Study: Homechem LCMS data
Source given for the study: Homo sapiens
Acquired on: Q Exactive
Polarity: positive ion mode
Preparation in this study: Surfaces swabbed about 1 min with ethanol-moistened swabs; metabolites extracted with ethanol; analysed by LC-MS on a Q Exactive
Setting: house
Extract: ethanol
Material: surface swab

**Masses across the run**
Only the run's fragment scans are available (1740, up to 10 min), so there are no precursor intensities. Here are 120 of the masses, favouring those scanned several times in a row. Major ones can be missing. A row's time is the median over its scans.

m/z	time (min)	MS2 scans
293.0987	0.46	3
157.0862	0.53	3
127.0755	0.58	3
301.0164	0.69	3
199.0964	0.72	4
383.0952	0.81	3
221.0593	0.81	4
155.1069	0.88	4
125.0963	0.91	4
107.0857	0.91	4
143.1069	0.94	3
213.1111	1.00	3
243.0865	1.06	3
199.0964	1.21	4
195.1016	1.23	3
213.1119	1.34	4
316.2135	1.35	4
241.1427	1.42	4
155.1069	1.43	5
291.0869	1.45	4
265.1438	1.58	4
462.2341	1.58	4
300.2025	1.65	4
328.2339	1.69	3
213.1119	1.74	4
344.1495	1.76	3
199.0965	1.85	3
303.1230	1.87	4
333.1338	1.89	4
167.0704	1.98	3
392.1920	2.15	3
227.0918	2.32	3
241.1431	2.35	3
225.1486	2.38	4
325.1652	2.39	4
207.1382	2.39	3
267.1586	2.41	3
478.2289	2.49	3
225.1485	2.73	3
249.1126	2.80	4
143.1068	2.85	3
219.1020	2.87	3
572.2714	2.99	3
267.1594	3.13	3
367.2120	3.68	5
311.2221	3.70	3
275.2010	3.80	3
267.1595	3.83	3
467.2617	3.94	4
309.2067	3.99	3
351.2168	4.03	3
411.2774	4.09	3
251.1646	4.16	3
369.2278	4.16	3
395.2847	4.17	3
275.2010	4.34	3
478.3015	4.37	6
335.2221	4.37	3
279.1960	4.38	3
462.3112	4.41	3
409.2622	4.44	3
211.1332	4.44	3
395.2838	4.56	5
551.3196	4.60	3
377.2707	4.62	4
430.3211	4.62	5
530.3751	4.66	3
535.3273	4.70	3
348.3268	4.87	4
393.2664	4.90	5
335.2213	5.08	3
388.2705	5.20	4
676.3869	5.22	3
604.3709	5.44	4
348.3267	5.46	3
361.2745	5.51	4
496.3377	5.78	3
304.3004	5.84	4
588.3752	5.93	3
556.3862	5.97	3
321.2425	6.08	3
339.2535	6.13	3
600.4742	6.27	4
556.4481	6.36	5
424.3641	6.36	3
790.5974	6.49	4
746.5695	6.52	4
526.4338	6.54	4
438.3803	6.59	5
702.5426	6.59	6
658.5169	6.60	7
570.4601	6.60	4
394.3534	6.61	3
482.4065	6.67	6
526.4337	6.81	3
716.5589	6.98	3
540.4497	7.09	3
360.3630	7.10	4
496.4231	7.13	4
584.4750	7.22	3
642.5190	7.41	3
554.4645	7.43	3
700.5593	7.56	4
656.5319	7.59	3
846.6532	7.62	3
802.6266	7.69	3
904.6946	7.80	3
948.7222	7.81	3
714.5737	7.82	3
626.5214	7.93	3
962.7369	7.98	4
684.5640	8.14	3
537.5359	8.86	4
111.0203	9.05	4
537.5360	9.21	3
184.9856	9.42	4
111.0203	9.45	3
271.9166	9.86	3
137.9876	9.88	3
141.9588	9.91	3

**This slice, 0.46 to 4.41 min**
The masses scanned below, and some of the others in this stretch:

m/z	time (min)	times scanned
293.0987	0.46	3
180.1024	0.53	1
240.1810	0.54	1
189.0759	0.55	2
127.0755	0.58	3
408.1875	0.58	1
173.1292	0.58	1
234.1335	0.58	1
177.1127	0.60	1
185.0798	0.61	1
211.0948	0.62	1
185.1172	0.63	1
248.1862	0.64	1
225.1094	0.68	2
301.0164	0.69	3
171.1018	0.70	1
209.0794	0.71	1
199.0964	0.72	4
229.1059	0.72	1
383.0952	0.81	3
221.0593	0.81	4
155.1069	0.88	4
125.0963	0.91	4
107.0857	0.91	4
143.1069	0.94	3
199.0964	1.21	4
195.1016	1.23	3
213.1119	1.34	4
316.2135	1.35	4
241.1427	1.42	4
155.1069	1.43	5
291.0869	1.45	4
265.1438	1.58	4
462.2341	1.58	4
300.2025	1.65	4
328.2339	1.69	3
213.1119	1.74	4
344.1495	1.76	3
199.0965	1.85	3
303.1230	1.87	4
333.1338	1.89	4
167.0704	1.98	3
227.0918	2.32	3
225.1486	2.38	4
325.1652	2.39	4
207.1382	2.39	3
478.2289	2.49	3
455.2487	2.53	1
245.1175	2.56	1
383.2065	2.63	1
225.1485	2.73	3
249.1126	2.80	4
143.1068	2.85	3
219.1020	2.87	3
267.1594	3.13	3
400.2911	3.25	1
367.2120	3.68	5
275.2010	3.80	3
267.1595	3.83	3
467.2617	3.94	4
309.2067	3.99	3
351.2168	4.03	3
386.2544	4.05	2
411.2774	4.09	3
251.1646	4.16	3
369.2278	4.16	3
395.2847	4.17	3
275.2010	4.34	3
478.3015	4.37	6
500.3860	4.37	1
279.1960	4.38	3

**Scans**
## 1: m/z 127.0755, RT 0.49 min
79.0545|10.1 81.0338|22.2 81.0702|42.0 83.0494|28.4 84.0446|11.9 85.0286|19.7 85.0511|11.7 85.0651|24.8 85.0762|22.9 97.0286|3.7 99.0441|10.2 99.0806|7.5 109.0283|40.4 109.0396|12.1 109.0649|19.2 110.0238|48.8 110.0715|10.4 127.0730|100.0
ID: Precursor loses C2H2O to 85.0651, C3H6 to 85.0286, CH2O2 to 81.0702, C2H6O to 81.0338. Fragments with one fitting formula: 110.0715 C5H8N3+, 109.0649 C7H9O+, 99.0806 C6H11O+, 99.0441 C5H7O2+, 97.0286 C5H5O2+, 85.0762 C4H9N2+, 85.0651 C5H9O+, 85.0286 C4H5O2+, 84.0446 C4H6NO+, 83.0494 C5H7O+, 81.0702 C6H9+, 81.0338 C5H5O+, 79.0545 C6H7+. Often a marker: 110.0715 (histidine immonium), 84.0446 (glutamate or glutamine fragment); isomers are possible.

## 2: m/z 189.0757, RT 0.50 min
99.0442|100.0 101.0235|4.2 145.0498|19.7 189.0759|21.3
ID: Tentative composition C8H13O5+.
Peak assignments: 189.0759 = precursor; 145.0498 = C6H9O4+ (loss of C2H4O); 101.0235 = C4H5O3+ (loss of C4H8O2); 99.0442 = C5H7O2+ (loss of C3H6O3)

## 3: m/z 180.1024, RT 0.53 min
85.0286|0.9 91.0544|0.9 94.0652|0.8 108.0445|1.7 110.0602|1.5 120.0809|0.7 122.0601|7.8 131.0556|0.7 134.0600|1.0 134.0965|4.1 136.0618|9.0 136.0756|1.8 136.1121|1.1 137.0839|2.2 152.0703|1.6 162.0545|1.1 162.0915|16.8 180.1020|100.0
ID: Ion C10H14NO2+, likely [M+H]+ of C10H13NO2; structure open.
Possible structures for C10H13NO2 [M+H]+ (probability): Maltoxazine, O=C1CCC2=C1N1CCCC1OC2 (6%); CC(O)=C1CC(=O)C2=C1CCCN2 (4%); something else (90%)
Peak assignments: 180.1020 = precursor; 162.0915 = C10H12NO+ (loss of H2O); 152.0703 = C8H10NO2+ (loss of C2H4); 137.0839 = C8H11NO+•; 136.1121 = C9H14N+ (loss of CO2); 136.0756 = C8H10NO+ (loss of C2H4O); 134.0965 = C9H12N+ (loss of CH2O2); 134.0600 = C8H8NO+ (loss of C2H6O); 122.0601 = C7H8NO+ (loss of C3H6O); 120.0809 = C8H10N+ (loss of C2H4O2); 110.0602 = C6H8NO+ (loss of C4H6O); 108.0445 = C6H6NO+ (loss of C4H8O); 94.0652 = C6H8N+ (loss of C4H6O2); 91.0544 = C7H7+ (loss of C3H7NO2); 85.0286 = C4H5O2+ (loss of C6H9N)

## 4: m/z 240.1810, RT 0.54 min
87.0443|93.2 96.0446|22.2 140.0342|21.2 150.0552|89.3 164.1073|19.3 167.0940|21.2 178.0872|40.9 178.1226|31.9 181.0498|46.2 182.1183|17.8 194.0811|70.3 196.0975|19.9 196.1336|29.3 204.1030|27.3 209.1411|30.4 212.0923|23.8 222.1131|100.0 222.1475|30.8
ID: The ion is C10H26NO5+. This scan alone may not settle the call.

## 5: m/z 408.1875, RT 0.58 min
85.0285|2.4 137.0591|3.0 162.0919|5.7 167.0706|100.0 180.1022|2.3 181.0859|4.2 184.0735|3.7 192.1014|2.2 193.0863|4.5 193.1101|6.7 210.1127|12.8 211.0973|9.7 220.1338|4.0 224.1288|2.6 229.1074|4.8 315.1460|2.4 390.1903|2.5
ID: Tentative composition C17H30NO10+.
Possible structures for C17H26O10 [M+NH4]+ (probability): COc1cc(CC(O)CO)cc(OC)c1OC1OC(CO)C(O)C(O)C1O (21%); something else (79%)
Peak assignments: 229.1074 = C11H17O5+; 220.1338 = C13H18NO2+; 211.0973 = C11H15O4+; 210.1127 = C11H16NO3+; 193.0863 = C11H13O3+; 181.0859 = C10H13O3+; 167.0706 = C9H11O3+; 162.0919 = C10H12NO+

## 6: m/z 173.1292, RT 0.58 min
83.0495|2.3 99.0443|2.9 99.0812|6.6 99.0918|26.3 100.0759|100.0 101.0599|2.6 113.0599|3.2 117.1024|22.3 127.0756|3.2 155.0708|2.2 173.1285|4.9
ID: Tentatively N-[2-(propanoylamino)ethyl]propanamide, CCC(=O)NCCNC(=O)CC (C8H16N2O2, [M+H]+). Likely class: Carboxylic acids and derivatives.
Possible structures for C8H16N2O2 [M+H]+ (probability): N-[2-(propanoylamino)ethyl]propanamide, CCC(=O)NCCNC(=O)CC (52%); something else (48%)
Peak assignments: 173.1285 = precursor; 117.1024 = C5H13N2O+ (loss of C3H4O); 100.0759 = C5H10NO+ (loss of C3H7NO); 99.0918 = C5H11N2+ (loss of C3H6O2); 99.0812 = C6H11O+ (loss of C2H6N2O)

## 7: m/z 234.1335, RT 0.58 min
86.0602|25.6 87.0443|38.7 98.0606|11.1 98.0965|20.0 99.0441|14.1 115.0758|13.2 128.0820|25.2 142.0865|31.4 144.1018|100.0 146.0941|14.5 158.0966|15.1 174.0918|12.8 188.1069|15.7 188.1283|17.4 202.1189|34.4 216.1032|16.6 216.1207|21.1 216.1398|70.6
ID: Ion C10H20NO5+, likely [M+H]+ of C10H19NO5; structure open. This scan alone may not settle the call.
Possible structures for C10H19NO5 [M+H]+ (probability): Hopantenic acid, CC(C)(CO)C(O)C(=O)NCCCC(=O)O (9%); CC(O)C(NC(=O)CCCCCO)C(=O)O (in silico) (5%); something else (86%)
Peak assignments: 188.1283 = C9H18NO3+ (loss of CH2O2); 144.1018 = C7H14NO2+ (loss of C3H6O3); 142.0865 = C7H12NO2+ (loss of C3H8O3); 115.0758 = C6H11O2+; 99.0441 = C5H7O2+; 98.0965 = C6H12N+; 98.0606 = C5H8NO+; 87.0443 = C4H7O2+; 86.0602 = C4H8NO+

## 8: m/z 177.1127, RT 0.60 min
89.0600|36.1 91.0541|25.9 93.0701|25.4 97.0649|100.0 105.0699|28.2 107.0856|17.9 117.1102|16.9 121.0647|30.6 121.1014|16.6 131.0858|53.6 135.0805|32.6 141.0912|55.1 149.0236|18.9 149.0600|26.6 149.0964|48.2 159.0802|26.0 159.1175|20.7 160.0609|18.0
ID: Precursor loses 2 H2O to 141.0912. Fragments with one fitting formula: 89.0600 C4H9O2+. Often a marker: 89.0600 (polyethylene glycol unit); isomers are possible.

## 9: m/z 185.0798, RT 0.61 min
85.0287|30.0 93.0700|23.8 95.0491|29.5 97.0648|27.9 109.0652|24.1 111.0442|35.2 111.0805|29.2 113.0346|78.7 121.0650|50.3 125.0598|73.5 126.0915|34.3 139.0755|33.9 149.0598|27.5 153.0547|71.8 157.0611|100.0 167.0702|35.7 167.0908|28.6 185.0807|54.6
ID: Tentative composition C9H13O4+.
Peak assignments: 185.0807 = precursor; 167.0702 = C9H11O3+ (loss of H2O); 153.0547 = C8H9O3+ (loss of CH4O); 149.0598 = C9H9O2+ (loss of 2 H2O); 139.0755 = C8H11O2+ (loss of CH2O2); 125.0598 = C7H9O2+ (loss of C2H4O2); 121.0650 = C8H9O+ (loss of CH2O2 + H2O); 111.0805 = C7H11O+ (loss of C2H2O3); 111.0442 = C6H7O2+ (loss of C3H6O2); 109.0652 = C7H9O+ (loss of C2H4O3); 97.0648 = C6H9O+ (loss of C3H4O3); 95.0491 = C6H7O+ (loss of C3H6O3); 93.0700 = C7H9+ (loss of C2H4O4); 85.0287 = C4H5O2+

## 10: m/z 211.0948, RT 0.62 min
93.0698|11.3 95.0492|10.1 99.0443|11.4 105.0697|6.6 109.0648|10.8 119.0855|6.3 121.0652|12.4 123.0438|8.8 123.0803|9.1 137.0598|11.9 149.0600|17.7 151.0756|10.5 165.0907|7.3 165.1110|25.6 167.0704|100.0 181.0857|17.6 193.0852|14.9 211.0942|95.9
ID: Tentative composition C9H16NaO4+. This scan alone may not settle the call.

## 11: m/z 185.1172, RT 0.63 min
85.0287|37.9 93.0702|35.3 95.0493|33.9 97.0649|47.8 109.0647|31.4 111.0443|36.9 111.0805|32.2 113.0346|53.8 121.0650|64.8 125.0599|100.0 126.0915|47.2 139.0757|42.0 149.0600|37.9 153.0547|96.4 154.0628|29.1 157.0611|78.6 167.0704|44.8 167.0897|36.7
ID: Ion C10H17O3+, likely [M+H]+ of C10H16O3; structure open. This scan alone may not settle the call.
Peak assignments: 139.0757 = C8H11O2+ (loss of C2H6O); 125.0599 = C7H9O2+ (loss of C3H8O); 121.0650 = C8H9O+; 111.0805 = C7H11O+ (loss of C3H6O2); 111.0443 = C6H7O2+ (loss of C4H10O); 109.0647 = C7H9O+ (loss of C3H8O2); 97.0649 = C6H9O+ (loss of C4H8O2); 95.0493 = C6H7O+ (loss of C4H10O2); 93.0702 = C7H9+ (loss of C3H8O3); 85.0287 = C4H5O2+

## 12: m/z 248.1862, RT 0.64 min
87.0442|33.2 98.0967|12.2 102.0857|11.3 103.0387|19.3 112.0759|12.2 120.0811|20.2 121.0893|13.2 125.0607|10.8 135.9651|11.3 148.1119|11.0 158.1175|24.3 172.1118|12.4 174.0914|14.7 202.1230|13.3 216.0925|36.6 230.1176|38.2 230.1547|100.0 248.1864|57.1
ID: Tentative composition C12H26NO4+. This scan alone may not settle the call.

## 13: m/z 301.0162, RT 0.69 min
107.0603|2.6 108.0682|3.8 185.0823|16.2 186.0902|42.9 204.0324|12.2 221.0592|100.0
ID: Precursor loses SO3 to 221.0592. Tentative formulas, best first: C10H10ClN4O3S+ 0.45.

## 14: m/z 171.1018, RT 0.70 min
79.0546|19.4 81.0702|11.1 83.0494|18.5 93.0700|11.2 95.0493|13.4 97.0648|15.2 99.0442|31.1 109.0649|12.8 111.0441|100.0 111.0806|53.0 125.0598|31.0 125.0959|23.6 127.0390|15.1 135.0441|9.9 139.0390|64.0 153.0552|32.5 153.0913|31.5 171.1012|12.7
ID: Ion C9H15O3+, likely [M+H]+ of C9H14O3; structure open.
Peak assignments: 171.1012 = precursor; 153.0913 = C9H13O2+ (loss of H2O); 127.0390 = C6H7O3+ (loss of C3H8); 125.0598 = C7H9O2+ (loss of C2H6O); 111.0806 = C7H11O+ (loss of C2H4O2); 111.0441 = C6H7O2+ (loss of C3H8O); 109.0649 = C7H9O+ (loss of C2H6O2); 99.0442 = C5H7O2+ (loss of C4H8O); 97.0648 = C6H9O+ (loss of C3H6O2); 95.0493 = C6H7O+ (loss of C3H8O2); 93.0700 = C7H9+ (loss of C2H6O3); 83.0494 = C5H7O+ (loss of C4H8O2); 81.0702 = C6H9+ (loss of C3H6O3); 79.0546 = C6H7+ (loss of C3H8O3)

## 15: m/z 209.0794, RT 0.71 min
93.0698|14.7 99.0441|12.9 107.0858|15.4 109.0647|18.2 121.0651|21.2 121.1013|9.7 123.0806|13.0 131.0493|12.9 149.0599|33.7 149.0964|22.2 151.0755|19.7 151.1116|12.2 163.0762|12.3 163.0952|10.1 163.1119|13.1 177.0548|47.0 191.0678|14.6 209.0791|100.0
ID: Ion C9H14NaO4+, likely [M+Na]+ of C9H14O4; structure open. Another ion of the same compound would help confirm this.
Peak assignments: 209.0791 = precursor; 191.0678 = C9H12NaO3+ (loss of H2O); 151.0755 = C9H11O2+; 149.0599 = C9H9O2+; 131.0493 = C9H7O+; 121.0651 = C8H9O+; 109.0647 = C7H9O+; 107.0858 = C8H11+; 99.0441 = C5H7O2+; 93.0698 = C7H9+

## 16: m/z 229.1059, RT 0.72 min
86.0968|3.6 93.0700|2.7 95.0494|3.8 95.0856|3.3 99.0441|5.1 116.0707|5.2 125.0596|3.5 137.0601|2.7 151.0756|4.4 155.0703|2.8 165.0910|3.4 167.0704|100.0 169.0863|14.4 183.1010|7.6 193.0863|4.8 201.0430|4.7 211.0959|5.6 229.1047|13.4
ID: Tentative composition C9H18NaO5+. Another ion of the same compound would help confirm this.

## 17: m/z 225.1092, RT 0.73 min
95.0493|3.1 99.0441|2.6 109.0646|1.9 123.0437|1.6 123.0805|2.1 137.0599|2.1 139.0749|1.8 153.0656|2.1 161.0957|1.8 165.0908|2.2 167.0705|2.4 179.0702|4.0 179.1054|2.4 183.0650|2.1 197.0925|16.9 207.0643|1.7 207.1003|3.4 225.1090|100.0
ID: Tentative composition C10H18NaO4+. This scan alone may not settle the call.

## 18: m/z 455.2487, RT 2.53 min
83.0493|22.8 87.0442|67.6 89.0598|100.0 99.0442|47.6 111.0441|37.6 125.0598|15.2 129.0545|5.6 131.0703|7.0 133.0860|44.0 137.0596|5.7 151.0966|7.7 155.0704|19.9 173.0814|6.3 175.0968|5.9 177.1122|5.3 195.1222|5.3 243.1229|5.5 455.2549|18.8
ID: The ion is C20H39O11+.
Peak assignments: 243.1229 = C12H19O5+; 195.1222 = C8H19O5+; 177.1122 = C8H17O4+; 175.0968 = C8H15O4+; 173.0814 = C8H13O4+; 155.0704 = C8H11O3+; 151.0966 = C6H15O4+; 137.0596 = C8H9O2+; 133.0860 = C6H13O3+; 131.0703 = C6H11O3+; 129.0545 = C6H9O3+; 125.0598 = C7H9O2+; 111.0441 = C6H7O2+; 99.0442 = C5H7O2+; 89.0598 = C4H9O2+; 87.0442 = C4H7O2+; 83.0493 = C5H7O+

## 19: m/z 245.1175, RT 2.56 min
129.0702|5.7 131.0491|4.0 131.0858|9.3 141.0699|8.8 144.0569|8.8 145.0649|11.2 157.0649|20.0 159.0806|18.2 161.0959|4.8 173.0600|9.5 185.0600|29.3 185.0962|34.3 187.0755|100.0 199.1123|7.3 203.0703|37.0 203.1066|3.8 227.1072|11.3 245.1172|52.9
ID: The ion is C15H17O3+.
Peak assignments: 245.1172 = precursor; 227.1072 = C15H15O2+ (loss of H2O); 203.0703 = C12H11O3+ (loss of C3H6); 199.1123 = C14H15O+ (loss of CH2O2); 187.0755 = C12H11O2+ (loss of C3H6O); 185.0962 = C13H13O+ (loss of C2H4O2); 185.0600 = C12H9O2+ (loss of C3H8O); 173.0600 = C11H9O2+ (loss of C4H8O); 161.0959 = C11H13O+ (loss of C4H4O2); 159.0806 = C11H11O+ (loss of C4H6O2); 157.0649 = C11H9O+ (loss of C4H8O2); 145.0649 = C10H9O+; 141.0699 = C11H9+; 131.0858 = C10H11+; 129.0702 = C10H9+

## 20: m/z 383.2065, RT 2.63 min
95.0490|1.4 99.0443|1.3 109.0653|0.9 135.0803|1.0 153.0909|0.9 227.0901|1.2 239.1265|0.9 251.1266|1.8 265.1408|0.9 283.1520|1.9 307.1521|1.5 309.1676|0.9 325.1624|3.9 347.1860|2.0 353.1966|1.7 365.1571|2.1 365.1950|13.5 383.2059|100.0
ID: Ion C18H32NaO7+, likely [M+Na]+ of C18H32O7; structure open.
Peak assignments: 383.2059 = precursor; 365.1950 = C18H30NaO6+ (loss of H2O); 325.1624 = C15H26NaO6+ (loss of C3H6O); 309.1676 = C15H26NaO5+ (loss of C3H6O2); 307.1521 = C15H24NaO5+ (loss of C3H8O2); 283.1520 = C13H24NaO5+; 265.1408 = C13H22NaO4+; 251.1266 = C12H20NaO4+; 239.1265 = C11H20NaO4+; 227.0901 = C9H16NaO5+; 153.0909 = C9H13O2+; 109.0653 = C7H9O+; 99.0443 = C5H7O2+; 95.0490 = C6H7O+

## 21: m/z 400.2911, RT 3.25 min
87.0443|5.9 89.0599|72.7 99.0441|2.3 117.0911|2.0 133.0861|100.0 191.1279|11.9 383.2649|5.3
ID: Ion C18H42NO8+, likely [M+NH4]+ of C18H38O8; structure open. Likely class: Organooxygen compounds.
Possible structures for C18H38O8 [M+NH4]+ (probability): CC(O)COC(C)COC(C)COC(C)COCCOCCOCCO (in silico) (7%); CC(CO)OCC(C)OCC(C)OCC(C)OCCOCCOCCO (in silico) (6%); something else (87%)
Peak assignments: 383.2649 = C18H39O8+ (loss of NH3); 191.1279 = C9H19O4+; 133.0861 = C6H13O3+; 89.0599 = C4H9O2+; 87.0443 = C4H7O2+

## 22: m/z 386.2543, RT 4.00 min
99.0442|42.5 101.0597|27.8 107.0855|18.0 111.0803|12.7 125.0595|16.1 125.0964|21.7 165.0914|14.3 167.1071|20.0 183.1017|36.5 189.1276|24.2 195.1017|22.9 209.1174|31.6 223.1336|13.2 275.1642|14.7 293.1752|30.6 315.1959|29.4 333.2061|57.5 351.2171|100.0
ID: Tentative composition C20H36NO6+.
Peak assignments: 351.2171 = C20H31O5+ (loss of H2O + NH3); 333.2061 = C20H29O4+ (loss of 2 H2O + NH3); 315.1959 = C20H27O3+; 293.1752 = C17H25O4+; 275.1642 = C17H23O3+; 223.1336 = C13H19O3+; 209.1174 = C12H17O3+; 195.1017 = C11H15O3+; 189.1276 = C13H17O+; 183.1017 = C10H15O3+; 167.1071 = C10H15O2+; 165.0914 = C10H13O2+; 125.0595 = C7H9O2+; 111.0803 = C7H11O+; 107.0855 = C8H11+; 101.0597 = C5H9O2+; 99.0442 = C5H7O2+

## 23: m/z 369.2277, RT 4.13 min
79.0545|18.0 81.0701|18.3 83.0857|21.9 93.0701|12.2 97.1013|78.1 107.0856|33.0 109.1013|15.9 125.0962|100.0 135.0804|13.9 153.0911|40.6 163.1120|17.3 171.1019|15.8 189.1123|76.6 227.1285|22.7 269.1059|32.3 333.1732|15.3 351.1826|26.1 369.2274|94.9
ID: The ion is C20H33O6+. Another ion of the same compound would help confirm this.
Peak assignments: 369.2274 = precursor; 227.1285 = C12H19O4+; 189.1123 = C9H17O4+; 171.1019 = C9H15O3+; 163.1120 = C11H15O+; 153.0911 = C9H13O2+; 109.1013 = C8H13+; 107.0856 = C8H11+; 97.1013 = C7H13+; 93.0701 = C7H9+; 83.0857 = C6H11+; 81.0701 = C6H9+; 79.0545 = C6H7+

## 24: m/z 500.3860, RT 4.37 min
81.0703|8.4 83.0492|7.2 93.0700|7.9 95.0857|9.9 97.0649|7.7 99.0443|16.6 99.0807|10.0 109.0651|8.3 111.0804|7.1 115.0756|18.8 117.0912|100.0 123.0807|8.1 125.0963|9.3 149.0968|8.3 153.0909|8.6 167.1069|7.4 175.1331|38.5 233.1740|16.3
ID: Formula only (level 4): C30H49N3O3, [M+H]+.
Peak assignments: 175.1331 = C9H19O3+; 167.1069 = C10H15O2+; 153.0909 = C9H13O2+; 149.0968 = C10H13O+; 117.0912 = C6H13O2+; 115.0756 = C6H11O2+; 111.0804 = C7H11O+; 109.0651 = C7H9O+; 99.0807 = C6H11O+; 99.0443 = C5H7O2+; 97.0649 = C6H9O+; 95.0857 = C7H11+; 93.0700 = C7H9+; 83.0492 = C5H7O+; 81.0703 = C6H9+

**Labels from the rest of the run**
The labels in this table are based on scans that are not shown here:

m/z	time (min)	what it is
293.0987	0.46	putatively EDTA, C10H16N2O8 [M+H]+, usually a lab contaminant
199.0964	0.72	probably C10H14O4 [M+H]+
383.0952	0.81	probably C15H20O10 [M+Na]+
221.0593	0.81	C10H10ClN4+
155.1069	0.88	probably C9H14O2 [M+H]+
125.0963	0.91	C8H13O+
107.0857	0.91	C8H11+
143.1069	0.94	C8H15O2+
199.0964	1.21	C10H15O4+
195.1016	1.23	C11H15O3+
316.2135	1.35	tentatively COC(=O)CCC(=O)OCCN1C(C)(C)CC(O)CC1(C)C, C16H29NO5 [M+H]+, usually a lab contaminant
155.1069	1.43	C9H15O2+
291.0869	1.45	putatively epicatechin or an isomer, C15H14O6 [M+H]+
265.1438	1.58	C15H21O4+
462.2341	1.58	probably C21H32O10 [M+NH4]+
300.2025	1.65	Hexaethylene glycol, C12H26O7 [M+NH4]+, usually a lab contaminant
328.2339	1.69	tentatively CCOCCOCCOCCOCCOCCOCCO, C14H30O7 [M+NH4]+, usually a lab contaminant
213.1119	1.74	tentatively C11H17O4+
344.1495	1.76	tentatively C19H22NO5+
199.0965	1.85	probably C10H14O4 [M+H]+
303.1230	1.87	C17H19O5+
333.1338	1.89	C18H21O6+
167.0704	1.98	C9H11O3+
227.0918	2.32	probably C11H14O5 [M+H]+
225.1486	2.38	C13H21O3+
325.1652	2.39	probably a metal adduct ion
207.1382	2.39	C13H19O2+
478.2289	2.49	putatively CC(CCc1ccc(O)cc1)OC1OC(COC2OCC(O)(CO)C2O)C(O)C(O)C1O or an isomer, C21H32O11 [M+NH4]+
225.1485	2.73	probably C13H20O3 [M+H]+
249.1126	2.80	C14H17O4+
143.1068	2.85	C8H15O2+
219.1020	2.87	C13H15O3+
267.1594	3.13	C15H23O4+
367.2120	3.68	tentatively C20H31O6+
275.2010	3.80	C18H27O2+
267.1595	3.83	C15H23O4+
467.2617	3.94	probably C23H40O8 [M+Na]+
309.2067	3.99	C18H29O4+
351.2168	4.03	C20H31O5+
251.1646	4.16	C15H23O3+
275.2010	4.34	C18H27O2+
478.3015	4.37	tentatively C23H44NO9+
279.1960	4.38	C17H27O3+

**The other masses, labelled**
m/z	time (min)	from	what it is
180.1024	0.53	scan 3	probably C10H13NO2 [M+H]+
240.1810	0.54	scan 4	probably C10H26NO5+
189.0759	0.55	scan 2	tentatively C8H13O5+
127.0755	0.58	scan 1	not assigned
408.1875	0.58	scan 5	tentatively C17H30NO10+
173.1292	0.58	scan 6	tentatively N-[2-(propanoylamino)ethyl]propanamide, C8H16N2O2 [M+H]+, usually a lab contaminant
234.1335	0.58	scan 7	probably C10H19NO5 [M+H]+
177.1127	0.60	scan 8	not assigned
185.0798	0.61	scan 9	tentatively C9H13O4+
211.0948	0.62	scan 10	tentatively C9H16NaO4+
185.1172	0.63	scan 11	probably C10H16O3 [M+H]+
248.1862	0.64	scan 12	tentatively C12H26NO4+
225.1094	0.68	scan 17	tentatively C10H18NaO4+
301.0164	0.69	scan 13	not assigned
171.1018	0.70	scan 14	probably C9H14O3 [M+H]+
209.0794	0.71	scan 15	probably C9H14O4 [M+Na]+
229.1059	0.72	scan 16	tentatively C9H18NaO5+
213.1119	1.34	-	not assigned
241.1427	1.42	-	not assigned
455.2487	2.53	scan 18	C20H39O11+
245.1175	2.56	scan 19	C15H17O3+
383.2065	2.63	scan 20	probably C18H32O7 [M+Na]+
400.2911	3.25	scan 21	probably C18H38O8 [M+NH4]+
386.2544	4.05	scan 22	tentatively C20H36NO6+
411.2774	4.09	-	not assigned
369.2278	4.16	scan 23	probably C20H33O6+
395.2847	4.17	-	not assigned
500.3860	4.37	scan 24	probably C30H49N3O3 [M+H]+